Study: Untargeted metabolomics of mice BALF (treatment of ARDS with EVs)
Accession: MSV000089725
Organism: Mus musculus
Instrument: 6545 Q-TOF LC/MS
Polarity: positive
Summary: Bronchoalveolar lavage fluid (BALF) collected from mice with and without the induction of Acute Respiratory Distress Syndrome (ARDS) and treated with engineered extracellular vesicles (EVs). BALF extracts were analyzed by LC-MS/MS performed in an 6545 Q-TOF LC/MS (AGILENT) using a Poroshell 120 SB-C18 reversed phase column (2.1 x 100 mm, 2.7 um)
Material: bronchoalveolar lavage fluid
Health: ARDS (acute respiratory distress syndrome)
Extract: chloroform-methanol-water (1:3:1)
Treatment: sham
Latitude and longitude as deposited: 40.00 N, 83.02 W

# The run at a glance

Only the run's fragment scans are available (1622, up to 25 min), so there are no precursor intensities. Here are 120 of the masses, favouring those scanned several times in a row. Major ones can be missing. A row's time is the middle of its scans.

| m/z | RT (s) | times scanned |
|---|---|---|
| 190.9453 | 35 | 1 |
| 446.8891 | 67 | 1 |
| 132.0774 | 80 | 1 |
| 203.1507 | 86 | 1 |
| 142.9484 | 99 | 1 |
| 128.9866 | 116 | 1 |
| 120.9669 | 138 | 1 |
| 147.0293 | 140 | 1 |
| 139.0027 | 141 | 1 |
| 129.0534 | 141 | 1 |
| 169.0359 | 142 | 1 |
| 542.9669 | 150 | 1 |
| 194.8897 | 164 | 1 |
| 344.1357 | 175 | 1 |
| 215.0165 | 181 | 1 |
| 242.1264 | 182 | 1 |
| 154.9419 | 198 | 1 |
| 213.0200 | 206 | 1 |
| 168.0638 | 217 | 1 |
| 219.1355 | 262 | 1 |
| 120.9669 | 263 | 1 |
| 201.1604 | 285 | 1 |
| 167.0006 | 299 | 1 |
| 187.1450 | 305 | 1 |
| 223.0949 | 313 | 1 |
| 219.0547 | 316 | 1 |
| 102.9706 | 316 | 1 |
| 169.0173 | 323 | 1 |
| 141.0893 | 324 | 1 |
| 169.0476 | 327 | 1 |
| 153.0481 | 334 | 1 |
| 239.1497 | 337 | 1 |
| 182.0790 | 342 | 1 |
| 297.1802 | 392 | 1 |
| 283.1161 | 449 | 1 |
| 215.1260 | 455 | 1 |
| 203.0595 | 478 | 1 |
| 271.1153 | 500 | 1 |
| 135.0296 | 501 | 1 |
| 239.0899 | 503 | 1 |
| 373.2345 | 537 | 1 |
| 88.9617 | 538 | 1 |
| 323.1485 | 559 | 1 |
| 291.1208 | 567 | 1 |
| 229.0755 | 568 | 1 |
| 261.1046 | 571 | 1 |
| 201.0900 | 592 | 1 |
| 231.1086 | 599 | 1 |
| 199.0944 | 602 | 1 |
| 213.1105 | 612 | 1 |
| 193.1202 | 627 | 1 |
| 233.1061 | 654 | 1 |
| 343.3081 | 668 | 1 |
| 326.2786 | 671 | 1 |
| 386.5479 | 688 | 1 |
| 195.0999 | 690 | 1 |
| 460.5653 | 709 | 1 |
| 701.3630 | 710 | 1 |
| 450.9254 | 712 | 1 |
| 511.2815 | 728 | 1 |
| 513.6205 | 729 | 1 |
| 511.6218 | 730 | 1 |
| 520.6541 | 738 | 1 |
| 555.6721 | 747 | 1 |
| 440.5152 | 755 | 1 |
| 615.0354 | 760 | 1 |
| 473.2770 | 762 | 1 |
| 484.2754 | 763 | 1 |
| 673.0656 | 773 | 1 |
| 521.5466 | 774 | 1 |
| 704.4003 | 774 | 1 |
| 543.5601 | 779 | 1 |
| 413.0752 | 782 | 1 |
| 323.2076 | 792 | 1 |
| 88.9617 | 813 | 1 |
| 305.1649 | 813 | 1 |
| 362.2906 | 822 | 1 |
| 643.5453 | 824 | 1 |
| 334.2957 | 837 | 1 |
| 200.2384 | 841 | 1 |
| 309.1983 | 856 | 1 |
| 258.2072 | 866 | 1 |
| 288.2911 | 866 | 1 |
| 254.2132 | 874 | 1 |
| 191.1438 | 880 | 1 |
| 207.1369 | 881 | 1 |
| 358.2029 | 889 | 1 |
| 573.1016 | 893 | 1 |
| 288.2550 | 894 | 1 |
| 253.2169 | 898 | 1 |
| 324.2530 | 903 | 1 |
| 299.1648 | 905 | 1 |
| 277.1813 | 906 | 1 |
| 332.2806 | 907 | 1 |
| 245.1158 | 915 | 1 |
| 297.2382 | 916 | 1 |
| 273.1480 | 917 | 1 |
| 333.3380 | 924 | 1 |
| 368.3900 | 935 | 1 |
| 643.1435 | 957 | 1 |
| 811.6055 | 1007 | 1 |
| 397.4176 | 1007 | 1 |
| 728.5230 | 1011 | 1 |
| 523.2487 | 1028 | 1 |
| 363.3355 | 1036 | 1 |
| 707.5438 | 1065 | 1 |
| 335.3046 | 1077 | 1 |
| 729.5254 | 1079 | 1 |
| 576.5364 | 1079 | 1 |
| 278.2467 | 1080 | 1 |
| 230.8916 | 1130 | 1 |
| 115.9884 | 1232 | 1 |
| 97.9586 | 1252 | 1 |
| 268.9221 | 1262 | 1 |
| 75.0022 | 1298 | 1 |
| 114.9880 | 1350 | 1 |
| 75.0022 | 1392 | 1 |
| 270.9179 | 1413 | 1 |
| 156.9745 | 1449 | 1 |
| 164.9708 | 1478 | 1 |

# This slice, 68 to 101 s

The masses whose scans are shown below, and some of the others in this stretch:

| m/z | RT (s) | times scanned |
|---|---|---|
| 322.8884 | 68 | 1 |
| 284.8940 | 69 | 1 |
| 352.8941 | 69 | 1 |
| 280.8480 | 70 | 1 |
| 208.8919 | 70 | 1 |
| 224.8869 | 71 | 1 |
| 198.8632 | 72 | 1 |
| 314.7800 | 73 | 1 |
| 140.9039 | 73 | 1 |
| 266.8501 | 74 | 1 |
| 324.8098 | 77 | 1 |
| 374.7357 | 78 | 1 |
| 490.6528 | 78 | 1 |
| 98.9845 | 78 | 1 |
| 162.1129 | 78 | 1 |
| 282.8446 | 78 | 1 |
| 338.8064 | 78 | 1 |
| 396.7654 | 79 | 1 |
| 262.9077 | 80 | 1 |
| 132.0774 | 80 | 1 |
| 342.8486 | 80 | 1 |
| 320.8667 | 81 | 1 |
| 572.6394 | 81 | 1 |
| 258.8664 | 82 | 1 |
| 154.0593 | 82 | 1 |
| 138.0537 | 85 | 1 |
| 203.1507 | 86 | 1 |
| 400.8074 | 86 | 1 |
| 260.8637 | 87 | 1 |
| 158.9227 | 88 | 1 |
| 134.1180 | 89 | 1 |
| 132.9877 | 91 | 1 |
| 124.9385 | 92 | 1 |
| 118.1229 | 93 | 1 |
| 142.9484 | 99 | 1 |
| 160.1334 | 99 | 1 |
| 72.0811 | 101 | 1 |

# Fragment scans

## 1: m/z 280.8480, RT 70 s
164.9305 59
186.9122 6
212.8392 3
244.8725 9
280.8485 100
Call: Reads as inorganic or metal-containing ion.

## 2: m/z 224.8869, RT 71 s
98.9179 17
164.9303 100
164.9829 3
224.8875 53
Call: Reads as inorganic or metal-containing ion. A better scan would help confirm this.

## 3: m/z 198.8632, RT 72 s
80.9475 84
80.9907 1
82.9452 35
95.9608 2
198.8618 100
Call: Reads as inorganic or metal-containing ion. A better scan would help confirm this.

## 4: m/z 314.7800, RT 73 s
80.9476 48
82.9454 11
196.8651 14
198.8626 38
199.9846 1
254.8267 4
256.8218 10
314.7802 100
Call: Reads as inorganic or metal-containing ion.

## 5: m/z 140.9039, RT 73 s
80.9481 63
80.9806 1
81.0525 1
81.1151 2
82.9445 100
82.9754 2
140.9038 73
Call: [M+Na]+ of CHCl3, probably Chloroform, ClC(Cl)Cl.
Candidates for CHCl3 [M+Na]+, with the chance of each:
- Chloroform, ClC(Cl)Cl (80%)
- not listed (20%)
Assigned peaks:
- m/z 82.9445 CHCl2+
- m/z 140.9038 precursor

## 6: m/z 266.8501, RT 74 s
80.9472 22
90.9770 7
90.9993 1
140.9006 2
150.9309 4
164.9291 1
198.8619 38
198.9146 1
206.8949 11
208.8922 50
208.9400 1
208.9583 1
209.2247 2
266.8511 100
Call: Reads as inorganic or metal-containing ion.

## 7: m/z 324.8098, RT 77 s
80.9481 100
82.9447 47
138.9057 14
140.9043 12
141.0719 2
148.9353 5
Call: Reads as inorganic or metal-containing ion.

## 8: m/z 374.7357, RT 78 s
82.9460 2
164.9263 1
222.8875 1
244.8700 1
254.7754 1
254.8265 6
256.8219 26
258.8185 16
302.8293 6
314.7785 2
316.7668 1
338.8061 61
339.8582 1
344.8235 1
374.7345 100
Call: Reads as inorganic or metal-containing ion.

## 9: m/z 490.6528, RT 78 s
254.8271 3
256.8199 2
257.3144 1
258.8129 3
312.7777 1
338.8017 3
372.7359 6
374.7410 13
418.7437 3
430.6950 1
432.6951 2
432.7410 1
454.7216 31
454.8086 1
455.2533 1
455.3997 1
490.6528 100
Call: Reads as inorganic or metal-containing ion.

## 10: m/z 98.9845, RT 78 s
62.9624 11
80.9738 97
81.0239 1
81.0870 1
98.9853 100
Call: Reads as inorganic or metal-containing ion. A better scan would help confirm this.

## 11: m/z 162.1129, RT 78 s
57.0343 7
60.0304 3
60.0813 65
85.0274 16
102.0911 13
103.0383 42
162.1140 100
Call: The ion is C7H16NO3+. Likely class: Organonitrogen compounds.
Assigned peaks:
- m/z 57.0343 C3H5O+
- m/z 60.0813 C3H10N+
- m/z 85.0274 C4H5O2+
- m/z 102.0911 C5H12NO+
- m/z 103.0383 C4H7O3+
- m/z 162.1140 precursor

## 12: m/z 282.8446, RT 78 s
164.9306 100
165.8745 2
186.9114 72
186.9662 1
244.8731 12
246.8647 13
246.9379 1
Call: Reads as inorganic or metal-containing ion. A better scan would help confirm this.

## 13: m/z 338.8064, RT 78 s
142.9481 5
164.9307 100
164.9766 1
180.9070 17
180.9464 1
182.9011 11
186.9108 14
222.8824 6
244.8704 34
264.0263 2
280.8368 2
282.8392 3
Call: Reads as inorganic or metal-containing ion.

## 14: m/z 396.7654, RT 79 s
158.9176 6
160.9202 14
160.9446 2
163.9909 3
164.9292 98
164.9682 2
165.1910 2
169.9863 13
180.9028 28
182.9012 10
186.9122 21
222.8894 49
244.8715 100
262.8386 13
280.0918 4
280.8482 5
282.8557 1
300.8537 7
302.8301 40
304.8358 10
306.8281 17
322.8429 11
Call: Reads as inorganic or metal-containing ion.

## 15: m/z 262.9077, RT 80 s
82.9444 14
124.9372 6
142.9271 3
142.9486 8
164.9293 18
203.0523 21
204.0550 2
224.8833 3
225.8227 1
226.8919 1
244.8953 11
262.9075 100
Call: Reads as inorganic or metal-containing ion.

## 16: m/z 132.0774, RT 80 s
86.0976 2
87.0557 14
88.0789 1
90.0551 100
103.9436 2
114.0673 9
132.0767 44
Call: [M+H]+ of C4H9N3O2, probably Creatine, CN(CC(=O)O)C(=N)N.
Candidates for C4H9N3O2 [M+H]+, with the chance of each:
- Creatine, CN(CC(=O)O)C(=N)N (85%)
- not listed (15%)
Assigned peaks:
- m/z 87.0557 C3H7N2O+
- m/z 90.0551 C3H8NO2+
- m/z 114.0673 C4H8N3O+
- m/z 132.0767 precursor

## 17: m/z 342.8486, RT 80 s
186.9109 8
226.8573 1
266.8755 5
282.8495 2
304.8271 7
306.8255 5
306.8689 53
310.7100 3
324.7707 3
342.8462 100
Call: Reads as inorganic or metal-containing ion.

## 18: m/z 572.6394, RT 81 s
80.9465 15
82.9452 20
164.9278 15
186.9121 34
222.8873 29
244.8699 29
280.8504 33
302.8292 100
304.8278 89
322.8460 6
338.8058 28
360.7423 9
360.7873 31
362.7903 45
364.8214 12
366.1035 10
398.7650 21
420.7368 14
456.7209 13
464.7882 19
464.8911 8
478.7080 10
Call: Reads as inorganic or metal-containing ion.

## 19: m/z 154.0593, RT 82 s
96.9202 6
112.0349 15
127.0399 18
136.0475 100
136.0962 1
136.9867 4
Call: Comes out with scan 16, and together they fit one molecule, C4H9N3O2, as [M+H]+ there and [M+Na]+ here. [M+Na]+ of C4H9N3O2, probably Creatine, CN(CC(=O)O)C(=N)N. This ion alone may not settle the call.
Assigned peaks:
- m/z 136.0475 C4H7N3NaO+

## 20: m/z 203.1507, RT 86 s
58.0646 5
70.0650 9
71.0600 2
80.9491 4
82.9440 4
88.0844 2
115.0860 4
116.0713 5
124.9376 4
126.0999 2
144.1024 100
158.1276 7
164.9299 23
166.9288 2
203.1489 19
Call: [M+H]+ of C8H18N4O2; a weak lead is Arginine ethyl ester, CCOC(=O)C(N)CCCNC(=N)N or something close to it.
Candidates for C8H18N4O2 [M+H]+, with the chance of each:
- Arginine ethyl ester, CCOC(=O)C(N)CCCNC(=N)N (39%)
- 2-[5-(diaminomethylideneamino)pentylamino]acetic acid, NC(N)=NCCCCCNCC(=O)O (8%)
- 5-(diaminomethylideneamino)-2-(dimethylamino)pentanoic acid, CN(C)C(CCCN=C(N)N)C(=O)O (3%)
- not listed (50%)
Assigned peaks:
- m/z 58.0646 C3H8N+
- m/z 70.0650 C4H8N+
- m/z 116.0713 C5H10NO2+
- m/z 144.1024 C7H14NO2+
- m/z 203.1489 precursor

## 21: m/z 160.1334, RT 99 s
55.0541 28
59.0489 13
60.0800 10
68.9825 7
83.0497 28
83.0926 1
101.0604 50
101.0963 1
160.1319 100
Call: The ion is C8H18NO2+.
Assigned peaks:
- m/z 55.0541 C4H7+
- m/z 59.0489 C3H7O+
- m/z 60.0800 C3H10N+
- m/z 83.0497 C5H7O+
- m/z 101.0604 C5H9O2+
- m/z 160.1319 precursor

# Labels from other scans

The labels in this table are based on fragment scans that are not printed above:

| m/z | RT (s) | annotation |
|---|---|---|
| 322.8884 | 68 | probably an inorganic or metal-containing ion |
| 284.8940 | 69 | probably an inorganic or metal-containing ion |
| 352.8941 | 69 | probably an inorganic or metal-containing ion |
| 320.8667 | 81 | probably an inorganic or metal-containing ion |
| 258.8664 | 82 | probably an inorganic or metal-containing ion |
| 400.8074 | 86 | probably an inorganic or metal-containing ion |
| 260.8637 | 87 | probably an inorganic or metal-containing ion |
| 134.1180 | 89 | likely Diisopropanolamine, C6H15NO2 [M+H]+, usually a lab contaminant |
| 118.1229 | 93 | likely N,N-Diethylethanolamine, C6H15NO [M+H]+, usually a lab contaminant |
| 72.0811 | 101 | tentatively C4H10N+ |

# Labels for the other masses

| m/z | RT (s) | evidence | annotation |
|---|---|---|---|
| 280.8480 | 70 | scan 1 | probably an inorganic or metal-containing ion |
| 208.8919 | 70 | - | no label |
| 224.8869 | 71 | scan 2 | probably an inorganic or metal-containing ion |
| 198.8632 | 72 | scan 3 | probably an inorganic or metal-containing ion |
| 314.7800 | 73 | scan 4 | probably an inorganic or metal-containing ion |
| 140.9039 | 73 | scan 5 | likely Chloroform, CHCl3 [M+Na]+, usually a lab contaminant |
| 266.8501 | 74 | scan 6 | probably an inorganic or metal-containing ion |
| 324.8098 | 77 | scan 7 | probably an inorganic or metal-containing ion |
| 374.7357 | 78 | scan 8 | probably an inorganic or metal-containing ion |
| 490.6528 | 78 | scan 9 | probably an inorganic or metal-containing ion |
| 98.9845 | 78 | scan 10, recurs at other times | probably an inorganic or metal-containing ion (perhaps background, or a peak's tail) |
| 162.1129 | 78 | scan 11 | C7H16NO3+ |
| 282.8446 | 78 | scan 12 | probably an inorganic or metal-containing ion |
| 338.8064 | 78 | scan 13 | probably an inorganic or metal-containing ion |
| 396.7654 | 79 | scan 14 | probably an inorganic or metal-containing ion |
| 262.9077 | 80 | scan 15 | probably an inorganic or metal-containing ion |
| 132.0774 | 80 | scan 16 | likely Creatine, C4H9N3O2 [M+H]+ |
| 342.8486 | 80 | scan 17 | probably an inorganic or metal-containing ion |
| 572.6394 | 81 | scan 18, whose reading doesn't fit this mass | no label |
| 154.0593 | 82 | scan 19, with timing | probably [M+Na]+ of the molecule that gives 132.0774 (likely Creatine) |
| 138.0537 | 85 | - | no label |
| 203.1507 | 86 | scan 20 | tentatively Arginine ethyl ester or an isomer, C8H18N4O2 [M+H]+ |
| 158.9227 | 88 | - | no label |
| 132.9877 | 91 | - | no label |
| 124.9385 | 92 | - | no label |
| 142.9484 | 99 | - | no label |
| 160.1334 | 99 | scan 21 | C8H18NO2+ |

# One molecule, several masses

- At 80 s, 2 masses probably come from one molecule, likely Creatine (C4H9N3O2): 132.0774 [M+H]+ and 154.0593 [M+Na]+.